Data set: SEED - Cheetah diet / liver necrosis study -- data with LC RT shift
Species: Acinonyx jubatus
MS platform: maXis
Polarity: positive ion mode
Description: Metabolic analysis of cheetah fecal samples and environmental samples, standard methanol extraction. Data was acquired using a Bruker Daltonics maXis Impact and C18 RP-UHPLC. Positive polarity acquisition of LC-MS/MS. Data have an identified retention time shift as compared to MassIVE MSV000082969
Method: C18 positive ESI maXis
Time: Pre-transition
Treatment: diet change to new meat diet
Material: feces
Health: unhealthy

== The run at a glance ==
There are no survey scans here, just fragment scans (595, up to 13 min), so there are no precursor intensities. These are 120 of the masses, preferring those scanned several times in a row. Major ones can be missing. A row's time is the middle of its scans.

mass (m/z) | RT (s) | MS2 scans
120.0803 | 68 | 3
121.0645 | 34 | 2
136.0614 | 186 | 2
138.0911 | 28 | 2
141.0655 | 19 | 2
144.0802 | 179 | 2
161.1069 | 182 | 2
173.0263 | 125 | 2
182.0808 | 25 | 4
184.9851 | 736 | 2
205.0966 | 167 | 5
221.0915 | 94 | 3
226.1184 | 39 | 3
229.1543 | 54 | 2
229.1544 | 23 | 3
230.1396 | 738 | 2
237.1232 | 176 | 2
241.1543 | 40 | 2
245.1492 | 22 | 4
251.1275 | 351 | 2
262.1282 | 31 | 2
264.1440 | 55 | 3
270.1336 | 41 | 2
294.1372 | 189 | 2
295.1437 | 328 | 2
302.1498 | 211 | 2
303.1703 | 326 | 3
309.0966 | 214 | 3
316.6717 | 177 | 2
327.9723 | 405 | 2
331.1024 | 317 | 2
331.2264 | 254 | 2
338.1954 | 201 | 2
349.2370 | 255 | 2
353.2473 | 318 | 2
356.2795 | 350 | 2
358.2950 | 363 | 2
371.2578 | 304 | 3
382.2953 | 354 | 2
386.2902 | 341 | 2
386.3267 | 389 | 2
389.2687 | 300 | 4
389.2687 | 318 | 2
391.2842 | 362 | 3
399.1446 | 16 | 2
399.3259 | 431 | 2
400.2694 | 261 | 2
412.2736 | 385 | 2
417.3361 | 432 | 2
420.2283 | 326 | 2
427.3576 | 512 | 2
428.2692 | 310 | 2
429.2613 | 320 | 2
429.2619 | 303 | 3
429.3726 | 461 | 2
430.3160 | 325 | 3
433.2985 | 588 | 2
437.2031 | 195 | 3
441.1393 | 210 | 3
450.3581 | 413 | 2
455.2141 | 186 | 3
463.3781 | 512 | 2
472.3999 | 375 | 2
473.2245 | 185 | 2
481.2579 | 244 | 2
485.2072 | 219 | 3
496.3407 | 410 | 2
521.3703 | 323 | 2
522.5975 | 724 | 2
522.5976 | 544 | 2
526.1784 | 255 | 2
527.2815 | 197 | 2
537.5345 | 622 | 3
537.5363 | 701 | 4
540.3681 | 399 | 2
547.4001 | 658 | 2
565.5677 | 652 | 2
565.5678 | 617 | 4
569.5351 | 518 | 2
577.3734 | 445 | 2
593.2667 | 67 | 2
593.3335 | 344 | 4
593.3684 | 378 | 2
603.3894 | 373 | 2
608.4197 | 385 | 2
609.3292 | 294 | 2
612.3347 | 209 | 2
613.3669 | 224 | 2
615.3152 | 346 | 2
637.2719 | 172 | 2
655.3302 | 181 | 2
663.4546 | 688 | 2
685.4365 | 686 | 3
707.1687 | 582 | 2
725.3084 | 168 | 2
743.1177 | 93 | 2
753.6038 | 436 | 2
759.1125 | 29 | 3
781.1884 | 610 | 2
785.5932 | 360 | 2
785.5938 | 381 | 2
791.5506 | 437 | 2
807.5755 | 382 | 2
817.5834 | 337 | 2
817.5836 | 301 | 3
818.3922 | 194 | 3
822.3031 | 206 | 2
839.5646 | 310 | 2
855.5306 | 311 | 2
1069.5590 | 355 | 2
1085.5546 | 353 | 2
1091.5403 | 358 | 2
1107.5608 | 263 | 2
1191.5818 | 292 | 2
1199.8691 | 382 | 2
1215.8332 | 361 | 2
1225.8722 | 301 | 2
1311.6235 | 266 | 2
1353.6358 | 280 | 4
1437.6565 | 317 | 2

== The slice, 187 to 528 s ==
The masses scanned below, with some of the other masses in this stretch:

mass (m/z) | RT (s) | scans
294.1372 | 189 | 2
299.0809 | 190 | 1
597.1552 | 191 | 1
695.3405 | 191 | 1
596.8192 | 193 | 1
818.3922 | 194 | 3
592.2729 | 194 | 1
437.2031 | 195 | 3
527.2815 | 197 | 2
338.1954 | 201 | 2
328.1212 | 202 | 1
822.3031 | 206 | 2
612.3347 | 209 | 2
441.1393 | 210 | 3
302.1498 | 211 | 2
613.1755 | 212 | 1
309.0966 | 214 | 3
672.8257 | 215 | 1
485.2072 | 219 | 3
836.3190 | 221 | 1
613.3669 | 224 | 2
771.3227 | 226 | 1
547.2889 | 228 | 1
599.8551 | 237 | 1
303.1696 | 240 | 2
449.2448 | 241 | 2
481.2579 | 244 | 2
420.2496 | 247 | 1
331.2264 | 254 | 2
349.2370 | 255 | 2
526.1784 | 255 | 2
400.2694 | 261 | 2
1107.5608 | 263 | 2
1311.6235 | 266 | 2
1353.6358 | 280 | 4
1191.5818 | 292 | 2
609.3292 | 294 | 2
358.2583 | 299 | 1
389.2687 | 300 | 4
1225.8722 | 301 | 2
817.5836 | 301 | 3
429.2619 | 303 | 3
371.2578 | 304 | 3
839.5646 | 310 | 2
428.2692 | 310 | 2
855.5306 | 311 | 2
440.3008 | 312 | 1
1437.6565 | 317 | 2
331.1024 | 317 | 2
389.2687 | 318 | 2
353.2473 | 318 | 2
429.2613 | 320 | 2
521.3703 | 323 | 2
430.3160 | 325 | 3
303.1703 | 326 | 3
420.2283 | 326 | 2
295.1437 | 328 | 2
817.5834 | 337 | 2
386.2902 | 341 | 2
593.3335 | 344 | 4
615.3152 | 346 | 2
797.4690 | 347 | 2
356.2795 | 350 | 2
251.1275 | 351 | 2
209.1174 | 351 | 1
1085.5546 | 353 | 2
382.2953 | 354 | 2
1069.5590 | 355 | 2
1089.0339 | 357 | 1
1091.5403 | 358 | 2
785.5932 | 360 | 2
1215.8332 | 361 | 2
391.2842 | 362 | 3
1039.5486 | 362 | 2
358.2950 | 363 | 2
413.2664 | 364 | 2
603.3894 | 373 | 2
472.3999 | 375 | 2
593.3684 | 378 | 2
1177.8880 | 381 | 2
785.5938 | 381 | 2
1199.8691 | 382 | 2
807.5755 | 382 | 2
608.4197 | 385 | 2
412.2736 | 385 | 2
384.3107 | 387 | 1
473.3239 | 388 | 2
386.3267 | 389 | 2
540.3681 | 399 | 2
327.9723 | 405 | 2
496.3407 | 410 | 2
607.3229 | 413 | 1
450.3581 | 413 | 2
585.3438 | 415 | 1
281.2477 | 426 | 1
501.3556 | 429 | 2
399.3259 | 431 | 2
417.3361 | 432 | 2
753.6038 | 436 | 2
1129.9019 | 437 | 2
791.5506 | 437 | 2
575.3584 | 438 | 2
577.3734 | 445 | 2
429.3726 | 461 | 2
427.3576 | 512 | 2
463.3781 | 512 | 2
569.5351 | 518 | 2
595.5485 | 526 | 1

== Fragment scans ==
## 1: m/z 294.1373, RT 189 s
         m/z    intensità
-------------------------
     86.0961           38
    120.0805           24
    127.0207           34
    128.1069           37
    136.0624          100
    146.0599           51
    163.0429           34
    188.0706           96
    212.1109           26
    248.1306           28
Losses from the precursor: CH2O2 to 248.1306. Small ions: 128.1069 C7H14NO+, 120.0805 C8H10N+, 86.0961 C5H12N+. Often a marker: 120.0805 (phenylalanine immonium), 86.0961 (leucine or isoleucine immonium); isomers are possible.

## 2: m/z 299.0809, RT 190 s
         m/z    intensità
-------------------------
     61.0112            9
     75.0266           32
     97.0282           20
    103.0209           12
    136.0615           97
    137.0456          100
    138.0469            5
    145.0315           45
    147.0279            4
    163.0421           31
5'-Methylthioinosine, CSCC1OC(n2cnc3c(=O)[nH]cnc32)C(O)C1O or a close isomer (C11H14N4O4S, [M+H]+).
Ranked candidates for C11H14N4O4S [M+H]+:
5'-Methylthioinosine, CSCC1OC(n2cnc3c(=O)[nH]cnc32)C(O)C1O 0.38
not listed 0.62
Peaks:
61.0112 C2H5S+
75.0266 C3H7S+
97.0282 C5H5O2+
103.0209 C4H7OS+
137.0456 C5H5N4O+
145.0315 C6H9O2S+
163.0421 C6H11O3S+

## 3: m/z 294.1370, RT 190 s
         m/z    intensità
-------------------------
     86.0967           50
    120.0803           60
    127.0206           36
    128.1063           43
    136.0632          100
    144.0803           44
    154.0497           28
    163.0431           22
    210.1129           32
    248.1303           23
Losses from the precursor: CH2O2 to 248.1303. Small ions: 144.0803 C10H10N+, 120.0803 C8H10N+, 86.0967 C5H12N+. Often a marker: 120.0803 (phenylalanine immonium), 86.0967 (leucine or isoleucine immonium); isomers are possible.

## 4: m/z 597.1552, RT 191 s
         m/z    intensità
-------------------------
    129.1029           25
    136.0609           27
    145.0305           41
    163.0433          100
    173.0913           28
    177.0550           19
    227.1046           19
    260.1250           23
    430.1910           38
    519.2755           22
Elutes with scan 2, and together they fit one molecule, C11H14N4O4S, as [M+H]+ there and [2M+H]+ here. So this ion is probably C22H29N8O8S2+.
Peaks:
129.1029 C6H13N2O+
173.0913 C7H13N2O3+

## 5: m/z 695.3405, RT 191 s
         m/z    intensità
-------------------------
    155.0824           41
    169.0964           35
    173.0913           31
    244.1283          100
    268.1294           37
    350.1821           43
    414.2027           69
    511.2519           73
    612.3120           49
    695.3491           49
Small ions: 173.0913 C7H13N2O3+.

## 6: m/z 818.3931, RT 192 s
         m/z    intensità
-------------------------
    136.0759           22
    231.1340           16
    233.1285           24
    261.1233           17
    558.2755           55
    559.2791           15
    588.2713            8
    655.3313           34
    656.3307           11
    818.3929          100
Tentative composition C38H56N7O13+.
Peaks:
136.0759 C8H10NO+
233.1285 C13H17N2O2+
261.1233 C14H17N2O3+
558.2755 C24H40N5O10+
818.3929 precursor

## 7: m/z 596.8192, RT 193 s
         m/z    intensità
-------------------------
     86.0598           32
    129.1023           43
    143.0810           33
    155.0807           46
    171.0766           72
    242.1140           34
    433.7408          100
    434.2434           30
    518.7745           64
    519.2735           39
Small ions: 143.0810 C6H11N2O2+, 129.1023 C6H13N2O+, 86.0598 C4H8NO+.

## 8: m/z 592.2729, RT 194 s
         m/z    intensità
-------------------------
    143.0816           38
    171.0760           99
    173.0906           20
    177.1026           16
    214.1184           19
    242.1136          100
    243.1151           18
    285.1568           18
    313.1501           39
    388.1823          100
Likely formula C26H37N7O9 ([M+H]+, ion C26H38N7O9+).
Ranked candidates for C26H37N7O9 [M+H]+:
CC(NC(=O)CNC(=O)C1CC(O)CN1C(=O)C(Cc1ccccc1)NC(=O)CN)C(=O)NC(C)C(=O)NCC(=O)O (in silico) 0.15
not listed 0.85
Peaks:
143.0816 C6H11N2O2+
171.0760 C7H11N2O3+
177.1026 C10H13N2O+
214.1184 C9H16N3O3+
388.1823 C15H26N5O7+

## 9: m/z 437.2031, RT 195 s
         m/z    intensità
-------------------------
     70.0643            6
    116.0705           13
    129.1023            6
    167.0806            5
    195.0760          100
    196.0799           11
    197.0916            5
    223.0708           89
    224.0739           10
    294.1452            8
Tentative composition C20H29N4O7+.
Peaks:
70.0643 C4H8N+
116.0705 C5H10NO2+
129.1023 C6H13N2O+
167.0806 C8H11N2O2+
195.0760 C9H11N2O3+
197.0916 C9H13N2O3+
223.0708 C10H11N2O4+
294.1452 C14H20N3O4+

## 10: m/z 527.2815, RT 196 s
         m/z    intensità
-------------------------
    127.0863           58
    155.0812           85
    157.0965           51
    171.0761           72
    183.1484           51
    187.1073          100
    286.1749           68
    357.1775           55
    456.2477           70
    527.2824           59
Small ions: 171.0761 C7H11N2O3+, 155.0812 C7H11N2O2+, 127.0863 C6H11N2O+.

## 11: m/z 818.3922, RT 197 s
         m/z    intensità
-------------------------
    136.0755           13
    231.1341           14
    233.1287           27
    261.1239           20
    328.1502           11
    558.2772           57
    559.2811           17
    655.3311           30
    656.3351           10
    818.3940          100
Tentative composition C38H56N7O13+.
Peaks:
136.0755 C8H10NO+
233.1287 C13H17N2O2+
261.1239 C14H17N2O3+
818.3940 precursor

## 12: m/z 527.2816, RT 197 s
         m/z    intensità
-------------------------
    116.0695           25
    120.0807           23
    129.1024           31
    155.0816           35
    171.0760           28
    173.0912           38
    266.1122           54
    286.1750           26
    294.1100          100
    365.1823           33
Tentative composition C23H39N6O8+. This ion alone may not settle the call.
Peaks:
116.0695 C5H10NO2+
120.0807 C8H10N+
129.1024 C6H13N2O+
155.0816 C7H11N2O2+
171.0760 C7H11N2O3+
173.0912 C7H13N2O3+
266.1122 C12H16N3O4+
286.1750 C13H24N3O4+
294.1100 C15H18O6+•

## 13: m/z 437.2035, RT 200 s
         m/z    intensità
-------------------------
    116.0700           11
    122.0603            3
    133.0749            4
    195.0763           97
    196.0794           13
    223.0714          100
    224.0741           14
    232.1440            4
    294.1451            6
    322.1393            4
Tentative composition C20H29N4O7+.
Peaks:
116.0700 C5H10NO2+
195.0763 C9H11N2O3+
223.0714 C10H11N2O4+
232.1440 C13H18N3O+
294.1451 C14H20N3O4+
322.1393 C15H20N3O5+

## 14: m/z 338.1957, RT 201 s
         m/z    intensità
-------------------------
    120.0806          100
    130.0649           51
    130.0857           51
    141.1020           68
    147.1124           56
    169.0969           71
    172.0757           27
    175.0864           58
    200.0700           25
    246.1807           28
Small ions: 147.1124 C6H15N2O2+, 141.1020 C7H13N2O+, 130.0649 C9H8N+, 120.0806 C8H10N+. Often a marker: 130.0649 (indole methylene), 120.0806 (phenylalanine immonium); isomers are possible.

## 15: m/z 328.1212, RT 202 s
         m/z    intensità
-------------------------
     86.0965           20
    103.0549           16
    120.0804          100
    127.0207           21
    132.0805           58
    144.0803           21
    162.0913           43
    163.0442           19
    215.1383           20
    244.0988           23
Tentative composition C15H22NO5S+.
Peaks:
86.0965 C5H12N+
103.0549 C8H7+
120.0804 C8H10N+
127.0207 C6H7OS+
132.0805 C9H10N+
144.0803 C10H10N+
162.0913 C10H12NO+
163.0442 C9H9NS+•
244.0988 C11H18NO3S+ (C4H4O2 lost)

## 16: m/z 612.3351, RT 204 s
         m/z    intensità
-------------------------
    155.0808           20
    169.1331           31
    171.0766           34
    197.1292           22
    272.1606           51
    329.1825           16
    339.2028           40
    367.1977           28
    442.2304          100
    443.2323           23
Tentative composition C27H46N7O9+.
Peaks:
155.0808 C7H11N2O2+
169.1331 C9H17N2O+
171.0766 C7H11N2O3+
339.2028 C16H27N4O4+
367.1977 C17H27N4O5+

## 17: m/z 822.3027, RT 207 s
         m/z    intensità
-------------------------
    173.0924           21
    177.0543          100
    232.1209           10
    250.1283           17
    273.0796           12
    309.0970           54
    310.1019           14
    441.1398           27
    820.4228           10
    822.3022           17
Unassigned.

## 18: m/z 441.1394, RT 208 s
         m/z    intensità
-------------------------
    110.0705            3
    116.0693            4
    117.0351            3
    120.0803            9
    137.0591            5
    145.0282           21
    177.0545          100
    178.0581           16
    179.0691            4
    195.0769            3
Tentative composition C20H25O11+.
Ranked candidates for C20H26O12 [M+H-H2O]+:
COc1cc(C=CC(=O)OC2C(OCC3OC(O)C(O)C3O)OC(CO)C2O)ccc1O 0.07
COc1cc(C=CC(=O)OC2C(OCC(O)C(O)C(O)C=O)OC(CO)C2O)ccc1O 0.05
COc1cc(C=CC(=O)OCC2OC(OC3C(O)COC(O)C3O)C(O)C2O)ccc1O 0.04
COc1cc(C=CC(=O)OCC2OC(O)C(OC3OCC(O)C(O)C3O)C2O)ccc1O 0.04
2'-(E)-Feruloyl-3-(arabinosylxylose), COc1cc(C=CC(=O)OC2C(OC3C(O)COC(O)C3O)OC(CO)C2O)ccc1O 0.03
not listed 0.77
Peaks:
137.0591 C8H9O2+
145.0282 C9H5O2+
177.0545 C10H9O3+
179.0691 C10H11O3+

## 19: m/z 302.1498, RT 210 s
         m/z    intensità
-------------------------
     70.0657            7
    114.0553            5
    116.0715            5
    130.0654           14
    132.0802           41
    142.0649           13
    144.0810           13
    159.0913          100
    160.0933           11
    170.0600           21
[M+H]+ of C16H19N3O3; probably trp-pro, NC(Cc1c[nH]c2ccccc12)C(=O)N1CCCC1C(=O)O or a near isomer. Class: Carboxylic acids and derivatives.
Peaks:
70.0657 C4H8N+
114.0553 C5H8NO2+
130.0654 C9H8N+
132.0802 C9H10N+
142.0649 C10H8N+
144.0810 C10H10N+
159.0913 C10H11N2+
170.0600 C11H8NO+

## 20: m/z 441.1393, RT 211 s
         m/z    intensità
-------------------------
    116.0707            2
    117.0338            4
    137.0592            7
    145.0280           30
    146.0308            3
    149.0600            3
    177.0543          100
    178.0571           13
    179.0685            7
Tentative composition C20H25O11+.
Ranked candidates for C20H26O12 [M+H-H2O]+:
COc1cc(C=CC(=O)OC2C(OCC3OC(O)C(O)C3O)OC(CO)C2O)ccc1O 0.07
COc1cc(C=CC(=O)OC2C(OCC(O)C(O)C(O)C=O)OC(CO)C2O)ccc1O 0.05
COc1cc(C=CC(=O)OCC2OC(OC3C(O)COC(O)C3O)C(O)C2O)ccc1O 0.04
COc1cc(C=CC(=O)OCC2OC(O)C(OC3OCC(O)C(O)C3O)C2O)ccc1O 0.04
2'-(E)-Feruloyl-3-(arabinosylxylose), COc1cc(C=CC(=O)OC2C(OC3C(O)COC(O)C3O)OC(CO)C2O)ccc1O 0.03
not listed 0.77
Peaks:
137.0592 C8H9O2+
145.0280 C9H5O2+
177.0543 C10H9O3+

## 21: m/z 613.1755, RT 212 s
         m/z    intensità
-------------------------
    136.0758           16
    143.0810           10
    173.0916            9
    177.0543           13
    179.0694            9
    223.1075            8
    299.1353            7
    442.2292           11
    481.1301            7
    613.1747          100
Losses from the precursor: C5H8O4 to 481.1301. Small ions: 173.0916 C7H13N2O3+, 143.0810 C6H11N2O2+, 136.0758 C8H10NO+. Often a marker: 136.0758 (tyrosine immonium); isomers are possible.

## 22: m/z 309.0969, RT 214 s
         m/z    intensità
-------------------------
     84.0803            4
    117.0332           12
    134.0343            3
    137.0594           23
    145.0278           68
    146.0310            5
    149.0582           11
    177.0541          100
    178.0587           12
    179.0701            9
Likely formula C15H16O7 ([M+H]+, ion C15H17O7+). Class: Cinnamic acids and derivatives.
Peaks:
117.0332 C8H5O+
137.0594 C8H9O2+
145.0278 C9H5O2+
177.0541 C10H9O3+
179.0701 C10H11O3+

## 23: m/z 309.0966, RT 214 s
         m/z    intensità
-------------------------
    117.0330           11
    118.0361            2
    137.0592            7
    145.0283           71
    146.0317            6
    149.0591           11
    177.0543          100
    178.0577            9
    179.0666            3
Likely formula C15H16O7 ([M+H]+, ion C15H17O7+).
Peaks:
117.0330 C8H5O+
137.0592 C8H9O2+
145.0283 C9H5O2+
149.0591 C9H9O2+
177.0543 C10H9O3+

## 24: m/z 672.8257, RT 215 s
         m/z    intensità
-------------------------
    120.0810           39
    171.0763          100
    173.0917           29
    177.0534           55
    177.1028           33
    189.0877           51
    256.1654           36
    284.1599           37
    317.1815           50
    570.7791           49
Small ions: 173.0917 C7H13N2O3+, 120.0810 C8H10N+. Often a marker: 120.0810 (phenylalanine immonium); isomers are possible.

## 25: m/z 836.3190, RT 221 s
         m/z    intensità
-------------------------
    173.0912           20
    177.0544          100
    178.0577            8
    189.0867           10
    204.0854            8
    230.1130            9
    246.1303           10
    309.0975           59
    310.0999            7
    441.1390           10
Small ions: 173.0912 C7H13N2O3+.

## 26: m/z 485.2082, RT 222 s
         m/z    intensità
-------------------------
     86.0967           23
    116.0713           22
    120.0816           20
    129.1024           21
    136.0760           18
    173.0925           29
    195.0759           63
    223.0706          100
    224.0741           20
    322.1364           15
Small ions: 136.0760 C8H10NO+, 129.1024 C6H13N2O+, 86.0967 C5H12N+. Often a marker: 136.0760 (tyrosine immonium), 86.0967 (leucine or isoleucine immonium); isomers are possible.

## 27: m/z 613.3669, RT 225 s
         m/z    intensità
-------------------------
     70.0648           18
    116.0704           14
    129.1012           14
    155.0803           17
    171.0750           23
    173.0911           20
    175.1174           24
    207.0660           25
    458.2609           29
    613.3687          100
Likely formula C27H48N8O8 ([M+H]+, ion C27H49N8O8+). Class: Polypeptides. A better scan would help confirm this.
Peaks:
70.0648 C4H8N+
116.0704 C5H10NO2+
129.1012 C6H13N2O+
155.0803 C7H11N2O2+
171.0750 C5H9N5O2+•
173.0911 C7H13N2O3+
207.0660 C12H7N4+
458.2609 C20H36N5O7+
613.3687 precursor

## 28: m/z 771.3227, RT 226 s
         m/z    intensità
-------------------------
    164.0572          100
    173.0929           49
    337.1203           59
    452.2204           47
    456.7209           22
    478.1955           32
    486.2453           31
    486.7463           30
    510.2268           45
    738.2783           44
Unassigned.

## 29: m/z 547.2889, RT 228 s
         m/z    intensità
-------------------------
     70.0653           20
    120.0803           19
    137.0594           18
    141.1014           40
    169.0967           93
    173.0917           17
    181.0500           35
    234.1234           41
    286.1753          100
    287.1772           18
Likely formula C26H38N6O7 ([M+H]+, ion C26H39N6O7+).
Ranked candidates for C26H38N6O7 [M+H]+:
CC(NC(=O)C1CCCN1C(=O)C(Cc1ccccc1)NC(=O)C(N)CC(N)=O)C(=O)NC(C(=O)O)C(C)C (in silico) 0.17
not listed 0.83
Peaks:
70.0653 C4H8N+
120.0803 C8H10N+
137.0594 C8H9O2+
141.1014 C7H13N2O+
169.0967 C8H13N2O2+
173.0917 C7H13N2O3+
234.1234 C12H16N3O2+
286.1753 C13H24N3O4+

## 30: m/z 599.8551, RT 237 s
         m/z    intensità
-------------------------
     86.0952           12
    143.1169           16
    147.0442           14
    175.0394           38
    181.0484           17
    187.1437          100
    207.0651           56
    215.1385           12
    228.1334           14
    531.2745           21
Unassigned.

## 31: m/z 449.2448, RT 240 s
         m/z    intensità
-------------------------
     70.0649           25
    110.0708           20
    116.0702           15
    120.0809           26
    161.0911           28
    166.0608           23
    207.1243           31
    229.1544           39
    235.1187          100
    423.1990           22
Reads as magnesium adduct ion (MgC17H37N4O8+).

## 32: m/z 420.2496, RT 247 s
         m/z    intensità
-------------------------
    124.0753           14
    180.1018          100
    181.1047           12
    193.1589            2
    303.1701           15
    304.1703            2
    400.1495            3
Candidate ion formulas, none certain: C22H34N3O5+, score 0.48.

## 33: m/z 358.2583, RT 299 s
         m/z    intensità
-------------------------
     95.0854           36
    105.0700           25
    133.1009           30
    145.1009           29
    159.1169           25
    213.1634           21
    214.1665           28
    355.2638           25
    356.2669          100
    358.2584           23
Composition C19H36NO5+; not identified further. A better scan would help confirm this.
Peaks:
95.0854 C7H11+
105.0700 C8H9+
133.1009 C10H13+
145.1009 C11H13+
159.1169 C12H15+
213.1634 C16H21+
358.2584 precursor

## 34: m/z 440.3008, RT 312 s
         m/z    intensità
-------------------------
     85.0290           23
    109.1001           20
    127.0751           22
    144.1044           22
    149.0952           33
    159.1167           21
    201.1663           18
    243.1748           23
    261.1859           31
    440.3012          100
Tentative composition C24H42NO6+.

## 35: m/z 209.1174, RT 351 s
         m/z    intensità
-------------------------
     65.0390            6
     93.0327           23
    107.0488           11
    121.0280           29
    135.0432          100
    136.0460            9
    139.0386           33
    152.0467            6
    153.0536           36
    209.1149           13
Likely formula C12H16O3 ([M+H]+, ion C12H17O3+).
Peaks:
65.0390 C5H5+
93.0327 C6H5O+
107.0488 C7H7O+
121.0280 C7H5O2+ (C5H12O lost)
135.0432 C8H7O2+ (C4H10O lost)
139.0386 C7H7O3+ (C5H10 lost)
153.0536 C8H9O3+ (C4H8 lost)
209.1149 precursor

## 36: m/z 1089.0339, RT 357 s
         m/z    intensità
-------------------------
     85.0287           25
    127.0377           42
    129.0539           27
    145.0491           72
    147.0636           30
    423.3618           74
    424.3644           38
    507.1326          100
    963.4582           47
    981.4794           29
Small ions: 85.0287 C4H5O2+.

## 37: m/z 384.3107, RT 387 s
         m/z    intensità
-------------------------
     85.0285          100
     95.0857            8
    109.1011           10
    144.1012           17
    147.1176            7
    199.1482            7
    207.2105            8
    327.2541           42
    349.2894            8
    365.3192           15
Probably CAR 15:1, C22H42NO4, as [M]+.
Peaks:
85.0285 C4H5O2+
95.0857 C7H11+
109.1011 C8H13+
144.1012 C7H14NO2+
199.1482 C15H19+
207.2105 C15H27+

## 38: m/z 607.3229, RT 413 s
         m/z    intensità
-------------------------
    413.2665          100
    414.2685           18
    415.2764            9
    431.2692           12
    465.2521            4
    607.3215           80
Tentative composition C34H48NaO8+.

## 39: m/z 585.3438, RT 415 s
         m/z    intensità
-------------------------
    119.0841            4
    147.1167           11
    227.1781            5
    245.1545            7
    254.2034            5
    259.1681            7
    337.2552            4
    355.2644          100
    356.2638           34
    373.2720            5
Tentative composition C34H49O8+. This ion alone may not settle the call.

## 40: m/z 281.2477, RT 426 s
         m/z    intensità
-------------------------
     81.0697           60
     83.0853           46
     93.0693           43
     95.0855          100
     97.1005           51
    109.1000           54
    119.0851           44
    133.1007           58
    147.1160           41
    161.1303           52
Tentatively the lipid FA 18:1;O (C18H34O3, [M+H-H2O]+).
Peaks:
81.0697 C6H9+
83.0853 C6H11+
93.0693 C7H9+
95.0855 C7H11+
97.1005 C7H13+
109.1000 C8H13+
119.0851 C9H11+
133.1007 C10H13+
147.1160 C11H15+

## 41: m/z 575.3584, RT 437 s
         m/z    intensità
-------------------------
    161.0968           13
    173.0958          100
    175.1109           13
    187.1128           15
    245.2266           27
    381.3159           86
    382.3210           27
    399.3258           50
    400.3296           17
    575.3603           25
Losses from the precursor: C6H8O6 to 399.3258.

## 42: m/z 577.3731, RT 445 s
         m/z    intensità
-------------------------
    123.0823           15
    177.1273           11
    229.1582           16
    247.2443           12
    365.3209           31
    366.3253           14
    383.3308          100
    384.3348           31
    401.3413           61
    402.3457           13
Losses from the precursor: C6H8O6 to 401.3413.

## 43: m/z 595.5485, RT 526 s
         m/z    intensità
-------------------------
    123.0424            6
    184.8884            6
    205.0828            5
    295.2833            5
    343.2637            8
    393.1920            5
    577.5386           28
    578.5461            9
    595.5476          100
Losses from the precursor: H2O to 577.5386. Candidate ion formulas, none certain: C38H75O2S+, score 0.10.

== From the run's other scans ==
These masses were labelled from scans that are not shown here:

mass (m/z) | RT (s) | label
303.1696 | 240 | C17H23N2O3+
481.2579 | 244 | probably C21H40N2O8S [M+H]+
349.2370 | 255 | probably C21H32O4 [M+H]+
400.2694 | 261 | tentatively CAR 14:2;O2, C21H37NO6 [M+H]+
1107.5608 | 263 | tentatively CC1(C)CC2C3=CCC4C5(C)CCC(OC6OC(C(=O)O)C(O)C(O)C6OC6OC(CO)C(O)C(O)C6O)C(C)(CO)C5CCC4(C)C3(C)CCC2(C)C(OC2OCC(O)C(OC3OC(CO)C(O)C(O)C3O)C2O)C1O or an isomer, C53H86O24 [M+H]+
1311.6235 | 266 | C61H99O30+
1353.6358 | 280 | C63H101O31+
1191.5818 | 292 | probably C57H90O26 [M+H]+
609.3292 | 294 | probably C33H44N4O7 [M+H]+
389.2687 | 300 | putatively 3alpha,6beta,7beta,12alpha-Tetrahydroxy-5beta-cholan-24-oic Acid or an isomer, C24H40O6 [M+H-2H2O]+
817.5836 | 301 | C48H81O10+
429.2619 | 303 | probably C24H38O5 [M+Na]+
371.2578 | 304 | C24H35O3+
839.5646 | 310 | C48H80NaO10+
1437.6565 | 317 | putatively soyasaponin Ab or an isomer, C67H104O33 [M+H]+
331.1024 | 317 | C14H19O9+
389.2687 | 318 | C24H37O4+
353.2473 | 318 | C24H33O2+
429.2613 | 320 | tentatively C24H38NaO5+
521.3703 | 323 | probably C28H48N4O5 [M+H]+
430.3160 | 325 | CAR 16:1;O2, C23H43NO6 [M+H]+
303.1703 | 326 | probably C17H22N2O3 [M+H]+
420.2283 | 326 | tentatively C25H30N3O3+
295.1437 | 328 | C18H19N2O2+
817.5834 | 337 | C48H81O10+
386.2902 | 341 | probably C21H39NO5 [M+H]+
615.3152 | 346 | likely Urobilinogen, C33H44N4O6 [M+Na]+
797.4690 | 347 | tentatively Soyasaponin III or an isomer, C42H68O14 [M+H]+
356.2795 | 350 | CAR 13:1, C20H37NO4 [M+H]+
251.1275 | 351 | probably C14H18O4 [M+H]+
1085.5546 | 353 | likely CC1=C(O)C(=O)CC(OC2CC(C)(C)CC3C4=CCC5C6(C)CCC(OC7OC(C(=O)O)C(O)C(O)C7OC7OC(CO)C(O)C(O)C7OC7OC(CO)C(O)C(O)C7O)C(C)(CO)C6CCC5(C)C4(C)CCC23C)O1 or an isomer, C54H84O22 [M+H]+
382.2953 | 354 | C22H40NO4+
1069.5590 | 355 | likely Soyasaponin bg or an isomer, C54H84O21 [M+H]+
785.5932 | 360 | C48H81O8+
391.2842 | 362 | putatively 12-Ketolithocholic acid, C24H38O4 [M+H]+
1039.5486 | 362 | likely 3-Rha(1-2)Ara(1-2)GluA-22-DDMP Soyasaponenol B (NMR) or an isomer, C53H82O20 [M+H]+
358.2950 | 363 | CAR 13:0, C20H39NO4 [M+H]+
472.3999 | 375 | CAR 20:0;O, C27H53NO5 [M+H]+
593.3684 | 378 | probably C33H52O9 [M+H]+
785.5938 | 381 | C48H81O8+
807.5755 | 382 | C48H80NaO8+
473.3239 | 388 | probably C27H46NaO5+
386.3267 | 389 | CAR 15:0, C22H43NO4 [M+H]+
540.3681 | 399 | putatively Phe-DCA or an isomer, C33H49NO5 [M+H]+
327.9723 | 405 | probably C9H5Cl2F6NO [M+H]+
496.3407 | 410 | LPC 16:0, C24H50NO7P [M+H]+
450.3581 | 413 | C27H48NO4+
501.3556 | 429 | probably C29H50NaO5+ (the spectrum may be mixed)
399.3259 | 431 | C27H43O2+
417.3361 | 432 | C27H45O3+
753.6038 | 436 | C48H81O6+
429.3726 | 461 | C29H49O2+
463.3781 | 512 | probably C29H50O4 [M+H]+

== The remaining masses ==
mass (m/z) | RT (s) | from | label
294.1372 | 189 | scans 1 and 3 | unlabelled
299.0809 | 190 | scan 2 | 5'-Methylthioinosine or an isomer, C11H14N4O4S [M+H]+
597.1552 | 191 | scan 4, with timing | probably [2M+H]+ of the molecule that gives 299.0809 (5'-Methylthioinosine or an isomer)
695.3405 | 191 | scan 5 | unlabelled
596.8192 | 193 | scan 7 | unlabelled
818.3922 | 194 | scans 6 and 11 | tentatively C38H56N7O13+
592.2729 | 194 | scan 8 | probably C26H37N7O9 [M+H]+
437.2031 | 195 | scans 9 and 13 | tentatively C20H29N4O7+
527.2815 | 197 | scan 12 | tentatively C23H39N6O8+
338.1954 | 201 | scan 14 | unlabelled
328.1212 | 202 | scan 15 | tentatively C15H22NO5S+
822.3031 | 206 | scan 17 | unlabelled
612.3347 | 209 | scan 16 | tentatively C27H46N7O9+
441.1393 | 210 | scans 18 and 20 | tentatively C20H25O11+
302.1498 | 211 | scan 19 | likely trp-pro or an isomer, C16H19N3O3 [M+H]+
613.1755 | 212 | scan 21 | unlabelled
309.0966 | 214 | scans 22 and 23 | probably C15H16O7 [M+H]+
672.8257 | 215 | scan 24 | unlabelled
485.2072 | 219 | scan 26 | unlabelled
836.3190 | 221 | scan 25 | unlabelled
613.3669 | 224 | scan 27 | probably C27H48N8O8 [M+H]+
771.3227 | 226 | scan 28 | unlabelled
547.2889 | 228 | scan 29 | probably C26H38N6O7 [M+H]+
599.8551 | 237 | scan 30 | unlabelled
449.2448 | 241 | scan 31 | probably a magnesium adduct ion
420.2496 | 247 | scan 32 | unlabelled
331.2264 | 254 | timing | probably [M+H-H2O]+ of the molecule that gives 349.2370 (C21H32O4)
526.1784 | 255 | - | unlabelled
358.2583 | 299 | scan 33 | probably C19H36NO5+
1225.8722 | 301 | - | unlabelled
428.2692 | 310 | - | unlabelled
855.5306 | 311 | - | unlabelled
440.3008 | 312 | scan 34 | tentatively C24H42NO6+
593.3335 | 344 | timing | probably [M+H]+ of the molecule that gives 615.3152 (likely Urobilinogen)
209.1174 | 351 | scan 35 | probably C12H16O3 [M+H]+
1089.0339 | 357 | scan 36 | unlabelled
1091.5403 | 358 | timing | probably [M+Na]+ of the molecule that gives 1069.5590 (likely Soyasaponin bg or an isomer)
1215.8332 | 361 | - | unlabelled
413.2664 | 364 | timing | probably [M+Na]+ of the molecule that gives 391.2842 (putatively 12-Ketolithocholic acid)
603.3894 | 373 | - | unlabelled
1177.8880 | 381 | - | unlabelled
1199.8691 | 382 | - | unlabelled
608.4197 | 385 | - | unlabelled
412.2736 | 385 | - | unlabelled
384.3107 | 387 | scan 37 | likely CAR 15:1, C22H42NO4 [M]+
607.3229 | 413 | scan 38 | tentatively C34H48NaO8+
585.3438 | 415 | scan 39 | tentatively C34H49O8+
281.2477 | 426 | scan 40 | tentatively FA 18:1;O, C18H34O3 [M+H-H2O]+
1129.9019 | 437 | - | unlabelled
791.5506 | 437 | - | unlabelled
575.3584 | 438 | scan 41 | unlabelled
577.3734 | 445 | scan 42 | unlabelled
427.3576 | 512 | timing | probably [M+H-2H2O]+ of the molecule that gives 463.3781 (C29H50O4)
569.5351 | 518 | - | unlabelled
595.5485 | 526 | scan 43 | unlabelled

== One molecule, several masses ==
- At 190 s, 2 masses probably come from one molecule, 5'-Methylthioinosine or an isomer (C11H14N4O4S): 299.0809 [M+H]+ and 597.1552 [2M+H]+.
- At 255 s, 2 masses probably come from one molecule, C21H32O4: 349.2370 [M+H]+ and 331.2264 [M+H-H2O]+.
- At 346 s, 2 masses probably come from one molecule, likely Urobilinogen (C33H44N4O6): 615.3152 [M+Na]+ and 593.3335 [M+H]+.
- At 355 s, 2 masses probably come from one molecule, likely Soyasaponin bg or an isomer (C54H84O21): 1069.5590 [M+H]+ and 1091.5403 [M+Na]+.
- At 362 s, 2 masses probably come from one molecule, putatively 12-Ketolithocholic acid (C24H38O4): 391.2842 [M+H]+ and 413.2664 [M+Na]+.
- At 512 s, 2 masses probably come from one molecule, C29H50O4: 463.3781 [M+H]+ and 427.3576 [M+H-2H2O]+.